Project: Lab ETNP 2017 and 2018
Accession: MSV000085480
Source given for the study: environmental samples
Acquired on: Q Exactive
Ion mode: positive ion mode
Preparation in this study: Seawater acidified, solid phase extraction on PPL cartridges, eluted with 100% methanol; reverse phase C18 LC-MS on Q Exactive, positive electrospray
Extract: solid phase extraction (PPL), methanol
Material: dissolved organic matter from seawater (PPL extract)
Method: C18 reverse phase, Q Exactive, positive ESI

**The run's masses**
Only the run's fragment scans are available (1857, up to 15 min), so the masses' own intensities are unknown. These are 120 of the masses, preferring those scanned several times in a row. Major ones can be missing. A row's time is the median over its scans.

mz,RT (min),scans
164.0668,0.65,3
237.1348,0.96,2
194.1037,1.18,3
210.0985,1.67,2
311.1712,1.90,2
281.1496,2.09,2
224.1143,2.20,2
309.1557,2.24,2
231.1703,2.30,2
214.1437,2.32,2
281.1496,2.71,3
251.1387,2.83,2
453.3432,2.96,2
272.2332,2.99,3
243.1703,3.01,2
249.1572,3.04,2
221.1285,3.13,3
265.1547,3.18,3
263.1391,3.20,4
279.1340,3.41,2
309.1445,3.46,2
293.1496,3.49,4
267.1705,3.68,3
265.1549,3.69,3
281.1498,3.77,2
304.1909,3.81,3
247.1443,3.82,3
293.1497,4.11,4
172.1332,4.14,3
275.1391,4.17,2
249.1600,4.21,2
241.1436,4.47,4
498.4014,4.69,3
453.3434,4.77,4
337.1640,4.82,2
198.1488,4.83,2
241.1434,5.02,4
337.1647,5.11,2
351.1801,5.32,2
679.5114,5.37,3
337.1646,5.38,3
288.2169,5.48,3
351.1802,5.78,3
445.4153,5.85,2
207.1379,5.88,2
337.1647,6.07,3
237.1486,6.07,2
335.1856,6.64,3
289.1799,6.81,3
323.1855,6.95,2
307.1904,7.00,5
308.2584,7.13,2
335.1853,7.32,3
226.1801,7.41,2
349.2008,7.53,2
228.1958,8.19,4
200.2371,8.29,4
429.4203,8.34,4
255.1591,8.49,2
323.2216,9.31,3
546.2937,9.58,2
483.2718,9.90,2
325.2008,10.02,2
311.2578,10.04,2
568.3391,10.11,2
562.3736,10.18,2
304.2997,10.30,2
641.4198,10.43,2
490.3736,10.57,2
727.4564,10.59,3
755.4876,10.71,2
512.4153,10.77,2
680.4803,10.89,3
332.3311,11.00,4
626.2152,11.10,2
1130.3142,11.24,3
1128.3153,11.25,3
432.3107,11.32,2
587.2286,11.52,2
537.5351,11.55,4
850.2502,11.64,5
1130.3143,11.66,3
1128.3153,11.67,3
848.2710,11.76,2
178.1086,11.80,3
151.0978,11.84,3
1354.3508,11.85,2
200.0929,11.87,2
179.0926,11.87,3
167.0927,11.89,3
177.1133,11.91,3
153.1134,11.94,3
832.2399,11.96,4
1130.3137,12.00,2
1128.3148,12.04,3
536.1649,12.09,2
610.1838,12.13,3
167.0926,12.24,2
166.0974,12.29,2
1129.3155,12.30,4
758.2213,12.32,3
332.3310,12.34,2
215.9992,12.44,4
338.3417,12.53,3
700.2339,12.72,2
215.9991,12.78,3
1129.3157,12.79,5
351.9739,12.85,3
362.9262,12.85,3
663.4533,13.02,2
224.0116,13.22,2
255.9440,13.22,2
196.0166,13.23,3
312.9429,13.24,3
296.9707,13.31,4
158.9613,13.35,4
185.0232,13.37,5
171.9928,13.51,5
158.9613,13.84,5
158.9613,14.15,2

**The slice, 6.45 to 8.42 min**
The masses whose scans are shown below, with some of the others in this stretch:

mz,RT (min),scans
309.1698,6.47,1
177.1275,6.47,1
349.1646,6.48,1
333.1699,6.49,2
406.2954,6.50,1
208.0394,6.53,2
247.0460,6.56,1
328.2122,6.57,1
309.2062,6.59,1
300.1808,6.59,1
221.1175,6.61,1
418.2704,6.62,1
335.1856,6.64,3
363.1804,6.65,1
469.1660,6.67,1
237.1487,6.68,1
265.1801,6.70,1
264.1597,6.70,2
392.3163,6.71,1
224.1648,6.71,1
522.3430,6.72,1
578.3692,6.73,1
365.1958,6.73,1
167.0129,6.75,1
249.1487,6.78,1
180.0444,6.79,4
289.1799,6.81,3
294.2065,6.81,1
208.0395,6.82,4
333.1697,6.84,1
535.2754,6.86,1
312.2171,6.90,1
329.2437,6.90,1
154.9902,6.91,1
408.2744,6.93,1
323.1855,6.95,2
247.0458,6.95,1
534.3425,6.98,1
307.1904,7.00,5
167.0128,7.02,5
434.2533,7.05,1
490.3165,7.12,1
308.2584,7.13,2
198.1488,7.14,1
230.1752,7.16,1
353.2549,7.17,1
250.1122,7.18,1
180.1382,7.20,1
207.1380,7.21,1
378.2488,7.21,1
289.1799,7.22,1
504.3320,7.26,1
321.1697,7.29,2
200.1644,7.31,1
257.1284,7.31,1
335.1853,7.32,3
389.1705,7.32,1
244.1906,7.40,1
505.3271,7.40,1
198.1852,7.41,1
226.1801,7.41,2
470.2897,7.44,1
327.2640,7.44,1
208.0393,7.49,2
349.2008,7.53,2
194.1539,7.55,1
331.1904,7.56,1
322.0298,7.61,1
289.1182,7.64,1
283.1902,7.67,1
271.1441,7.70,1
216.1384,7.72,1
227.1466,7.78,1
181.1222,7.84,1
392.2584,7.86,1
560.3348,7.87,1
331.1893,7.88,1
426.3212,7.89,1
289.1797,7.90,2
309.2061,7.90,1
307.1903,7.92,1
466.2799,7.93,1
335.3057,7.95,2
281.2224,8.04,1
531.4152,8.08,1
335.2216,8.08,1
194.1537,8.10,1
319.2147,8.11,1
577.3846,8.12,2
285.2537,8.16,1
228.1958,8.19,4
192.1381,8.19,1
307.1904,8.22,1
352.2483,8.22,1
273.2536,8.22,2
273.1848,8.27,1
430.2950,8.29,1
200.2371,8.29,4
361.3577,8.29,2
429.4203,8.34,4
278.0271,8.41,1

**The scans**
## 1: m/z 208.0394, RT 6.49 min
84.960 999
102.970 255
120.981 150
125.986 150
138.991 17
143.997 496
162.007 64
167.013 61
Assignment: Likely calcium adduct ion: CaC7H10N3O2+. Confidence 0.80.

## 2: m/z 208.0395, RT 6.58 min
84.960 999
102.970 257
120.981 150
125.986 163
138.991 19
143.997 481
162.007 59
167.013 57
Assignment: Likely calcium adduct ion: CaC7H10N3O2+. Confidence 0.80.

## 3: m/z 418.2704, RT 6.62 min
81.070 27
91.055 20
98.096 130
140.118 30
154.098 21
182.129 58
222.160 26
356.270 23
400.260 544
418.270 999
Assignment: Likely formula C23H35N3O4 ([M+H]+, ion C23H36N3O4+). Confidence 0.90.
Annotated peaks:
- 81.070 C6H9+
- 98.096 C6H12N+
- 140.118 C7H14N3+
- 182.129 C9H16N3O+
- 222.160 C12H20N3O+
- 356.270 C22H34N3O+ (loss of CH2O3)
- 400.260 C23H34N3O3+ (loss of H2O)
- 418.270 C23H36N3O4+ (precursor)

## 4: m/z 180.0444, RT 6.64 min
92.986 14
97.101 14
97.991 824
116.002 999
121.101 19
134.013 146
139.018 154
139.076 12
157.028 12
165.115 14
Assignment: Likely calcium adduct ion: CaC6H10N3O+. Confidence 0.90.

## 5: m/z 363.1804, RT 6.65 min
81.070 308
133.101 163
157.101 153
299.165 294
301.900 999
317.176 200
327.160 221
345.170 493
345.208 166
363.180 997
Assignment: Likely formula C20H26O6 ([M+H]+, ion C20H27O6+). Confidence 0.93.
Annotated peaks:
- 81.070 C6H9+
- 133.101 C10H13+
- 157.101 C12H13+
- 299.165 C19H23O3+ (loss of CH2O2 + H2O)
- 327.160 C20H23O4+ (loss of 2 H2O)
- 345.170 C20H25O5+ (loss of H2O)
- 363.180 C20H27O6+ (precursor)

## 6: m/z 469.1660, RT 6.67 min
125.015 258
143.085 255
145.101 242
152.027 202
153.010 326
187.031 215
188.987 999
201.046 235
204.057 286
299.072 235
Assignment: Likely calcium adduct ion: CaC17H35NO9S+. Confidence 0.53.

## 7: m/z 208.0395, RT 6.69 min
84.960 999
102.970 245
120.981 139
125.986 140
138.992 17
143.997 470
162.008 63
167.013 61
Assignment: Likely calcium adduct ion: CaC7H10N3O2+. Confidence 0.80.

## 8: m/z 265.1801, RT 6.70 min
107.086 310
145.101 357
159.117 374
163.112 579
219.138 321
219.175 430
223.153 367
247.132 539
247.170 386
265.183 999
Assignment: Precursor loses H2O to 247.170, CH2O2 to 219.175, C2H6O to 219.138. Small ions: 163.112 C11H15O+, 159.117 C12H15+, 145.101 C11H13+, 107.086 C8H11+. No confident formula. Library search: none.

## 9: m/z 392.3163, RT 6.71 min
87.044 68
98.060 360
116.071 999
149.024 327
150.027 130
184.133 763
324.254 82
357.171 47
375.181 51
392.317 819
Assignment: Best ion formula, uncertain: C24H42NO3+. Confidence 0.64.
Annotated peaks:
- 87.044 C4H7O2+
- 98.060 C5H8NO+
- 116.071 C5H10NO2+
- 149.024 C8H5O3+
- 184.133 C10H18NO2+
- 324.254 C19H34NO3+ (loss of C5H8)
- 392.317 C24H42NO3+ (precursor)

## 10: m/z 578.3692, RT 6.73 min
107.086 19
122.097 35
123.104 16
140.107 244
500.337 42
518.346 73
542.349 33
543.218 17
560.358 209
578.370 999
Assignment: Best ion formula, uncertain: C32H52NO8+. Confidence 0.80.
Annotated peaks:
- 107.086 C8H11+
- 122.097 C8H12N+
- 140.107 C8H14NO+
- 500.337 C30H46NO5+ (loss of C2H6O3)
- 542.349 C32H48NO6+ (loss of 2 H2O)
- 560.358 C32H50NO7+ (loss of H2O)
- 578.370 C32H52NO8+ (precursor)

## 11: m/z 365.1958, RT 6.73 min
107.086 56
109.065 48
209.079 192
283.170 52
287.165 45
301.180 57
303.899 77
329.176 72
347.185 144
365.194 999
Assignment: Best ion formula, uncertain: C20H29O6+. Confidence 0.90.
Annotated peaks:
- 107.086 C8H11+
- 109.065 C7H9O+
- 283.170 C19H23O2+
- 287.165 C18H23O3+ (loss of C2H6O3)
- 301.180 C19H25O3+ (loss of CH2O2 + H2O)
- 329.176 C20H25O4+ (loss of 2 H2O)
- 347.185 C20H27O5+ (loss of H2O)
- 365.194 C20H29O6+ (precursor)

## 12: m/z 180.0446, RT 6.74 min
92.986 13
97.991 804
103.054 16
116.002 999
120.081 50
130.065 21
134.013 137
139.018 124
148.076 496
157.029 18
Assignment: Likely calcium adduct ion: CaC6H10N3O+. Confidence 0.90.

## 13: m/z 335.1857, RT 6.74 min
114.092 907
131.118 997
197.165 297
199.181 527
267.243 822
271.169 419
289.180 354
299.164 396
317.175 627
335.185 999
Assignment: Best ion formula, uncertain: C19H27O5+. Confidence 0.84.
Annotated peaks:
- 271.169 C18H23O2+ (loss of CH2O2 + H2O)
- 289.180 C18H25O3+ (loss of CH2O2)
- 299.164 C19H23O3+ (loss of 2 H2O)
- 317.175 C19H25O4+ (loss of H2O)
- 335.185 C19H27O5+ (precursor)

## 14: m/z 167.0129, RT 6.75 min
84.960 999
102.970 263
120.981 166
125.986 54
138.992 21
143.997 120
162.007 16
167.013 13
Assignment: Reads as inorganic or metal-containing ion. Confidence 0.80.

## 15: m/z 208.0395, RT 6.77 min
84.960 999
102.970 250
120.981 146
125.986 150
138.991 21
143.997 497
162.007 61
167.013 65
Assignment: Likely calcium adduct ion: CaC7H10N3O2+. Confidence 0.80.

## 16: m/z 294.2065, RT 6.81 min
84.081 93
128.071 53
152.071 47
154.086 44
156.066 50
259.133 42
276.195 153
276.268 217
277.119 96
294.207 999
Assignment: Best ion formula, uncertain: C17H28NO3+. Confidence 0.65.
Annotated peaks:
- 84.081 C5H10N+
- 128.071 C6H10NO2+
- 152.071 C8H10NO2+
- 154.086 C8H12NO2+
- 156.066 C7H10NO3+
- 276.195 C17H26NO2+ (loss of H2O)
- 294.207 C17H28NO3+ (precursor)

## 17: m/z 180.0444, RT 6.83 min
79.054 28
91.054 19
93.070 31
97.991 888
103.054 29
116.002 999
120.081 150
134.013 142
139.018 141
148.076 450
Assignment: Likely calcium adduct ion: CaC6H10N3O+. Confidence 0.90.

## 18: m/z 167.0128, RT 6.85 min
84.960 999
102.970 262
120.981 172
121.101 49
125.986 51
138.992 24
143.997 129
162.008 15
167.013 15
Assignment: Reads as inorganic or metal-containing ion. Confidence 0.80.

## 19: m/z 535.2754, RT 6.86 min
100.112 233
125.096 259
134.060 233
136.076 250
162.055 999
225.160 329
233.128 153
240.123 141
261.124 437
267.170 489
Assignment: Small ions: 136.076 C8H10NO+, 125.096 C8H13O+, 100.112 C6H14N+. No confident formula. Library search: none.

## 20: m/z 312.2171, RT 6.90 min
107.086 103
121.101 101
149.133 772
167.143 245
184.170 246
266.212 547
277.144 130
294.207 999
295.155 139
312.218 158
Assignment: The ion is C17H30NO4+. Confidence 1.00.
Annotated peaks:
- 107.086 C8H11+
- 121.101 C9H13+
- 149.133 C11H17+
- 167.143 C11H19O+
- 184.170 C11H22NO+
- 266.212 C16H28NO2+ (loss of CH2O2)
- 294.207 C17H28NO3+ (loss of H2O)
- 312.218 C17H30NO4+ (precursor)

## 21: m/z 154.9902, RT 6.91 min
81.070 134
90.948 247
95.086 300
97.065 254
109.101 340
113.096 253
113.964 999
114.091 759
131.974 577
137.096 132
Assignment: Likely iron adduct ion: FeC4H7N2O+. Confidence 0.92.

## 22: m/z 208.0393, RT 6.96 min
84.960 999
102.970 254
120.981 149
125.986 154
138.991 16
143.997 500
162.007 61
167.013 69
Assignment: Likely calcium adduct ion: CaC7H10N3O2+. Confidence 0.80.

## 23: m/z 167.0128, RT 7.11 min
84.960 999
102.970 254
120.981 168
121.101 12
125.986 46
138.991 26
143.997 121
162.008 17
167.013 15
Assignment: Reads as inorganic or metal-containing ion. Confidence 0.80.

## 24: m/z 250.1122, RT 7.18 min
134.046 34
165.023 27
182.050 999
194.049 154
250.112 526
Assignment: Tentatively N-(3-methylbut-2-enyl)-2-methylsulfanyl-7H-purin-6-amine, CSc1nc(NCC=C(C)C)c2[nH]cnc2n1 (C11H15N5S, [M+H]+). Confidence 0.61.
Ranked candidates for C11H15N5S [M+H]+:
- N-(3-methylbut-2-enyl)-2-methylsulfanyl-7H-purin-6-amine, CSc1nc(NCC=C(C)C)c2[nH]cnc2n1 0.61
- none of these 0.39
Annotated peaks:
- 182.050 C6H8N5S+ (loss of C5H8)
- 194.049 C7H8N5S+ (loss of C4H8)
- 250.112 C11H16N5S+ (precursor)

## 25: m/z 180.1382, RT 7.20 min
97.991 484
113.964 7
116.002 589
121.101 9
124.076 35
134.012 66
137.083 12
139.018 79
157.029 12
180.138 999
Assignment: The ion is C11H18NO+. This ion alone may not settle the call. Much of the strong signal is not assigned to this ion.

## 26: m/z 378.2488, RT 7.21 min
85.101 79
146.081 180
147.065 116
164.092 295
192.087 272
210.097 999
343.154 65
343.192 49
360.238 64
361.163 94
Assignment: The ion is C18H36NO7+. Confidence 0.99.
Annotated peaks:
- 85.101 C6H13+
- 146.081 C6H12NO3+
- 147.065 C6H11O4+
- 164.092 C6H14NO4+
- 192.087 C7H14NO5+
- 210.097 C7H16NO6+
- 360.238 C18H34NO6+ (loss of H2O)

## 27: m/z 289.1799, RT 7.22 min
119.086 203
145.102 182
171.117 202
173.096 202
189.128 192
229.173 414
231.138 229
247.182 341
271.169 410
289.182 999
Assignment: Precursor loses H2O to 271.169. Small ions: 171.117 C13H15+, 145.102 C11H13+, 119.086 C9H11+. No confident formula. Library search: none.

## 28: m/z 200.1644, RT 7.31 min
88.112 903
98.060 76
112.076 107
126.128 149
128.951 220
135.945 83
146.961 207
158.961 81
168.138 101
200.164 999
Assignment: Likely formula C11H21NO2 ([M+H]+, ion C11H22NO2+). A better scan would help confirm this. Confidence 0.84.
Annotated peaks:
- 88.112 C5H14N+
- 98.060 C5H8NO+
- 112.076 C6H10NO+ (loss of C5H12O)
- 126.128 C8H16N+ (loss of C3H6O2)
- 168.138 C10H18NO+ (loss of CH4O)
- 200.164 C11H22NO2+ (precursor)

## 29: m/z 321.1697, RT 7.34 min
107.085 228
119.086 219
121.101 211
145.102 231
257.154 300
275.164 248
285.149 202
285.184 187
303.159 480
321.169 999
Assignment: Likely formula C18H24O5 ([M+H]+, ion C18H25O5+). Confidence 0.87.
Annotated peaks:
- 107.085 C8H11+
- 119.086 C9H11+
- 121.101 C9H13+
- 145.102 C11H13+
- 257.154 C17H21O2+ (loss of CH2O2 + H2O)
- 275.164 C17H23O3+ (loss of CH2O2)
- 285.149 C18H21O3+ (loss of 2 H2O)
- 303.159 C18H23O4+ (loss of H2O)
- 321.169 C18H25O5+ (precursor)

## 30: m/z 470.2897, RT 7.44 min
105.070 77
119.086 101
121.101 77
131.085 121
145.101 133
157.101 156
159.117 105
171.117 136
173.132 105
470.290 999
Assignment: The ion is C28H40NO5+. Confidence 0.99.
Annotated peaks:
- 105.070 C8H9+
- 119.086 C9H11+
- 121.101 C9H13+
- 131.085 C10H11+
- 145.101 C11H13+
- 157.101 C12H13+
- 159.117 C12H15+
- 171.117 C13H15+
- 173.132 C13H17+
- 470.290 C28H40NO5+ (precursor)

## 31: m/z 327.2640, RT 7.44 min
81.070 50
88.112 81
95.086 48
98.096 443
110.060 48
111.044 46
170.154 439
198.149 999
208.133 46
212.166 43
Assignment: Likely formula C18H34N2O3 ([M+H]+, ion C18H35N2O3+). Confidence 0.87.
Annotated peaks:
- 81.070 C6H9+
- 88.112 C5H14N+
- 95.086 C7H11+
- 98.096 C6H12N+
- 110.060 C6H8NO+
- 111.044 C6H7O2+
- 170.154 C10H20NO+
- 198.149 C11H20NO2+

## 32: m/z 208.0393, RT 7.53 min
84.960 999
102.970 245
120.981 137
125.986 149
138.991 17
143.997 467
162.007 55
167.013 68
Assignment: Likely calcium adduct ion: CaC7H10N3O2+. Confidence 0.80.

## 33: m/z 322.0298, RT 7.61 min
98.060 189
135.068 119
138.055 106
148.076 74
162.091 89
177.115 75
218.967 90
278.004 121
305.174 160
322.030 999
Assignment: Small ions: 98.060 C5H8NO+. No confident formula. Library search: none.

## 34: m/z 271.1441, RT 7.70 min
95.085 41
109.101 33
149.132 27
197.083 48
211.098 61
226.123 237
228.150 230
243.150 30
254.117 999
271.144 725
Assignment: Likely formula C16H18N2O2 ([M+H]+, ion C16H19N2O2+). Confidence 0.95.
Annotated peaks:
- 95.085 C7H11+
- 226.123 C15H16NO+ (loss of CH3NO)
- 254.117 C16H16NO2+ (loss of NH3)
- 271.144 C16H19N2O2+ (precursor)

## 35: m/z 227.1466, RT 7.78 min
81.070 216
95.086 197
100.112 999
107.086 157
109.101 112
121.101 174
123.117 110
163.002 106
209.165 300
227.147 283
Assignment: Best ion formula, uncertain: C13H23OS+. The call may need more than this one scan.

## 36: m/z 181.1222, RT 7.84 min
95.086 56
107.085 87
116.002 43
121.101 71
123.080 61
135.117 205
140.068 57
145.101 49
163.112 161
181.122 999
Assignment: Likely Dihydroactinidiolide, CC1(C)CCCC2(C)OC(=O)C=C12 (C11H16O2, [M+H]+). Confidence 0.81. Likely class: Benzofurans.
Ranked candidates for C11H16O2 [M+H]+:
- Dihydroactinidiolide, CC1(C)CCCC2(C)OC(=O)C=C12 0.81
- none of these 0.19
Annotated peaks:
- 95.086 C7H11+ (loss of C4H6O2)
- 107.085 C8H11+ (loss of C3H6O2)
- 121.101 C9H13+ (loss of C2H4O2)
- 123.080 C8H11O+ (loss of C3H6O)
- 135.117 C10H15+ (loss of CH2O2)
- 145.101 C11H13+ (loss of 2 H2O)
- 163.112 C11H15O+ (loss of H2O)
- 181.122 C11H17O2+ (precursor)

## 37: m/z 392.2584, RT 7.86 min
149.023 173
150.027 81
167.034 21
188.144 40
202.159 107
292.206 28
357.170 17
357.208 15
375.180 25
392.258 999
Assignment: No confident formula. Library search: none.

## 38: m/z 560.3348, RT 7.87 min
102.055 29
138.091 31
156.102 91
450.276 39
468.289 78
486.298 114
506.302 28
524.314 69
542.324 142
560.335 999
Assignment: Precursor loses H2O to 542.324, 2 H2O to 524.314, 3 H2O to 506.302. Ranked ion formulas (unconfirmed): C28H51NO8P+, score 0.90; C33H47NNaO5+, score 0.09. Top candidate: [M+H]+ of C28H50NO8P. Assuming C28H51NO8P+: assigned ions: 542.324 C28H49NO7P+, 524.314 C28H47NO6P+, 506.302 C28H45NO5P+, 486.298 C25H45NO6P+, 468.289 C25H43NO5P+, 450.276 C25H41NO4P+, 156.102 C8H14NO2+, 138.091 C8H12NO+, 102.055 C4H8NO2+. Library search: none.

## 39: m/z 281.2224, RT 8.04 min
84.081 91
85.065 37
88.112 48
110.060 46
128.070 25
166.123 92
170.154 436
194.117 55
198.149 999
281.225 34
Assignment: The ion is C16H29N2O2+. Confidence 0.99.
Annotated peaks:
- 84.081 C5H10N+
- 88.112 C5H14N+
- 110.060 C6H8NO+
- 166.123 C10H16NO+
- 170.154 C10H20NO+
- 194.117 C11H16NO2+ (loss of C5H13N)
- 198.149 C11H20NO2+ (loss of C5H9N)
- 281.225 C16H29N2O2+ (precursor)

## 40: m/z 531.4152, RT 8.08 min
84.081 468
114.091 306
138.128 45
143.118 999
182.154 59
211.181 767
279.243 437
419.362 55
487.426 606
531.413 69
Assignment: Likely formula C32H54N2O4 ([M+H]+, ion C32H55N2O4+). Confidence 0.80.
Annotated peaks:
- 84.081 C5H10N+
- 114.091 C6H12NO+
- 138.128 C9H16N+
- 143.118 C7H15N2O+
- 182.154 C11H20NO+
- 211.181 C12H23N2O+
- 279.243 C17H31N2O+
- 487.426 C31H55N2O2+ (loss of CO2)
- 531.413 C32H55N2O4+ (precursor)

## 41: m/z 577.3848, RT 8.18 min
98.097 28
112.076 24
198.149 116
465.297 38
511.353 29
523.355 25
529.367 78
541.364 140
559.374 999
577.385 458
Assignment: Best ion formula, uncertain: C32H53N2O7+. Confidence 0.55.
Annotated peaks:
- 198.149 C11H20NO2+
- 541.364 C32H49N2O5+ (loss of 2 H2O)
- 559.374 C32H51N2O6+ (loss of H2O)
- 577.385 C32H53N2O7+ (precursor)

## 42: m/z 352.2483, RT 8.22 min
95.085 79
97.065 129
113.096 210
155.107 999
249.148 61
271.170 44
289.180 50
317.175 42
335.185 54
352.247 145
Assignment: Best ion formula, uncertain: C20H34NO4+. Confidence 0.69.
Annotated peaks:
- 95.085 C7H11+
- 97.065 C6H9O+
- 113.096 C7H13O+
- 155.107 C9H15O2+
- 249.148 C15H21O3+
- 271.170 C18H23O2+
- 289.180 C18H25O3+
- 352.247 C20H34NO4+ (precursor)

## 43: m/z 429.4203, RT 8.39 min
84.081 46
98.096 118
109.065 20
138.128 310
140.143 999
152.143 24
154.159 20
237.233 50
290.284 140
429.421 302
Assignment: Tentatively CC(C)=CCNCCCCN(CC=C(C)C)CC1C(C)=CCC2C(C)(C)CCCC12C or a related isomer (C29H52N2, [M+H]+). Confidence 0.51.
Ranked candidates for C29H52N2 [M+H]+:
- CC(C)=CCNCCCCN(CC=C(C)C)CC1C(C)=CCC2C(C)(C)CCCC12C 0.43
- none of these 0.57
Annotated peaks:
- 84.081 C5H10N+
- 98.096 C6H12N+
- 138.128 C9H16N+
- 140.143 C9H18N+
- 237.233 C15H29N2+
- 290.284 C20H36N+
- 429.421 C29H53N2+ (precursor)

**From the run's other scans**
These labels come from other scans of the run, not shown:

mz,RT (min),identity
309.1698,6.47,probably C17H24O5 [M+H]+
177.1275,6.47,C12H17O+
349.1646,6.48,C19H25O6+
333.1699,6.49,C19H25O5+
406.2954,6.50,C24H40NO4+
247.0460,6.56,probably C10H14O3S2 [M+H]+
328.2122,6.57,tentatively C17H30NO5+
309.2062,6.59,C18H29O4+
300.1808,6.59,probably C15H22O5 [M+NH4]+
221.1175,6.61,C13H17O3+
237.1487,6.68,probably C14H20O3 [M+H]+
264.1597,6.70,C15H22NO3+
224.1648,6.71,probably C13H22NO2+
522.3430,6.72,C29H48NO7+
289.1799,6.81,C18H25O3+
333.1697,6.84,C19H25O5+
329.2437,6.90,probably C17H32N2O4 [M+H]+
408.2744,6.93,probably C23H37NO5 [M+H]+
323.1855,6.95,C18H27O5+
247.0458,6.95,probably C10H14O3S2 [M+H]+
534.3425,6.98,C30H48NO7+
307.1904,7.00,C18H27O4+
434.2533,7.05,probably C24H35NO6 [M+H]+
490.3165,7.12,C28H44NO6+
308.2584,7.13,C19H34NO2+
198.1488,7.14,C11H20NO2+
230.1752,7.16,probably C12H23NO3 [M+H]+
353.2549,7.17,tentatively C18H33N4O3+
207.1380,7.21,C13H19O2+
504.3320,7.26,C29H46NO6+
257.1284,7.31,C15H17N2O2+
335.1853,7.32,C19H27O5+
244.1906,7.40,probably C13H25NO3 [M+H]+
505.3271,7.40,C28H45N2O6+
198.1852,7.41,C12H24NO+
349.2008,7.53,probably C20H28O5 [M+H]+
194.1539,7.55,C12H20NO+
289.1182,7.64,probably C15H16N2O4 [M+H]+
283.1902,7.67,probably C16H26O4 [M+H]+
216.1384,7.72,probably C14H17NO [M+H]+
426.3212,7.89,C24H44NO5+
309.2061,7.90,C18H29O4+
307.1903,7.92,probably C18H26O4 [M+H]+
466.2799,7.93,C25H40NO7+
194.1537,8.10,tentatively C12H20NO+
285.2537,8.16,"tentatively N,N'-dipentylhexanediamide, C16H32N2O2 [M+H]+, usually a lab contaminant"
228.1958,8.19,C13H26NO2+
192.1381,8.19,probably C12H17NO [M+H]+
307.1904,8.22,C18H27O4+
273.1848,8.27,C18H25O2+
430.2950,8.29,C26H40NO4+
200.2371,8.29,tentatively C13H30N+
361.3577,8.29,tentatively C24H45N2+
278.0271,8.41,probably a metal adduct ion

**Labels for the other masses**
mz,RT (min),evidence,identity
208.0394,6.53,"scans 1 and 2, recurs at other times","probably a calcium adduct ion (perhaps background, or a peak's tail)"
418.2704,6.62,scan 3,probably C23H35N3O4 [M+H]+
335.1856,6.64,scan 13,tentatively C19H27O5+
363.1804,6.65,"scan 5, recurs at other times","probably C20H26O6 [M+H]+ (perhaps background, or a peak's tail)"
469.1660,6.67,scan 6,probably a calcium adduct ion
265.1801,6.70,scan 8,unassigned
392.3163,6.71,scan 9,tentatively C24H42NO3+
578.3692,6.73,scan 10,tentatively C32H52NO8+
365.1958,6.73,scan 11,tentatively C20H29O6+
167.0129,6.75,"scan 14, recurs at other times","probably an inorganic or metal-containing ion (perhaps background, or a peak's tail)"
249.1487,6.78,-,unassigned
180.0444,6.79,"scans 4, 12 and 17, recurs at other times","probably a calcium adduct ion (perhaps background, or a peak's tail)"
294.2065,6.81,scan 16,tentatively C17H28NO3+
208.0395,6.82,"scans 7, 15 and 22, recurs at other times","probably a calcium adduct ion (perhaps background, or a peak's tail)"
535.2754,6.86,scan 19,unassigned
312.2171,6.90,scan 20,C17H30NO4+
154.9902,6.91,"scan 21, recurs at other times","probably an iron adduct ion (perhaps background, or a peak's tail)"
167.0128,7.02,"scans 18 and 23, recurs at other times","probably an inorganic or metal-containing ion (perhaps background, or a peak's tail)"
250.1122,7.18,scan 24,"tentatively N-(3-methylbut-2-enyl)-2-methylsulfanyl-7H-purin-6-amine, C11H15N5S [M+H]+"
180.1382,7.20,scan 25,probably C11H18NO+ (the spectrum may be mixed)
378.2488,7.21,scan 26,C18H36NO7+
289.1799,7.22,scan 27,unassigned
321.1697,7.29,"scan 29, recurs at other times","probably C18H24O5 [M+H]+ (perhaps background, or a peak's tail)"
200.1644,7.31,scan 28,probably C11H21NO2 [M+H]+
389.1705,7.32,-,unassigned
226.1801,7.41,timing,probably [M+H-H2O]+ of the molecule that gives 244.1906 (C13H25NO3)
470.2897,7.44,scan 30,C28H40NO5+
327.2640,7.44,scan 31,probably C18H34N2O3 [M+H]+
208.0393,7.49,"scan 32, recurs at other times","probably a calcium adduct ion (perhaps background, or a peak's tail)"
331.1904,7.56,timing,probably [M+H-H2O]+ of the molecule that gives 349.2008 (C20H28O5)
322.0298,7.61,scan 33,unassigned
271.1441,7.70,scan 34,probably C16H18N2O2 [M+H]+
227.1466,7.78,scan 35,tentatively C13H23OS+
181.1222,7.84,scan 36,"likely Dihydroactinidiolide, C11H16O2 [M+H]+"
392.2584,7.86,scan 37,unassigned
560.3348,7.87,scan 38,unassigned
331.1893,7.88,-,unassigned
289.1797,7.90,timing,probably [M+H-H2O]+ of the molecule that gives 307.1903 (C18H26O4)
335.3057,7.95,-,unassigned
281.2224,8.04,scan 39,C16H29N2O2+
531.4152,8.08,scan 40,probably C32H54N2O4 [M+H]+
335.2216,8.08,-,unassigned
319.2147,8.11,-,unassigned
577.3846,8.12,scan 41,tentatively C32H53N2O7+
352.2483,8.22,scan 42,tentatively C20H34NO4+
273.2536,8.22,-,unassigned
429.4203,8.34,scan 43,"tentatively CC(C)=CCNCCCCN(CC=C(C)C)CC1C(C)=CCC2C(C)(C)CCCC12C or an isomer, C29H52N2 [M+H]+"

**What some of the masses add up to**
- At 7.40 min, 2 masses probably come from one molecule, C13H25NO3: 244.1906 [M+H]+ and 226.1801 [M+H-H2O]+.
- At 7.53 min, 2 masses probably come from one molecule, C20H28O5: 349.2008 [M+H]+ and 331.1904 [M+H-H2O]+.
- At 7.92 min, 2 masses probably come from one molecule, C18H26O4: 307.1903 [M+H]+ and 289.1797 [M+H-H2O]+.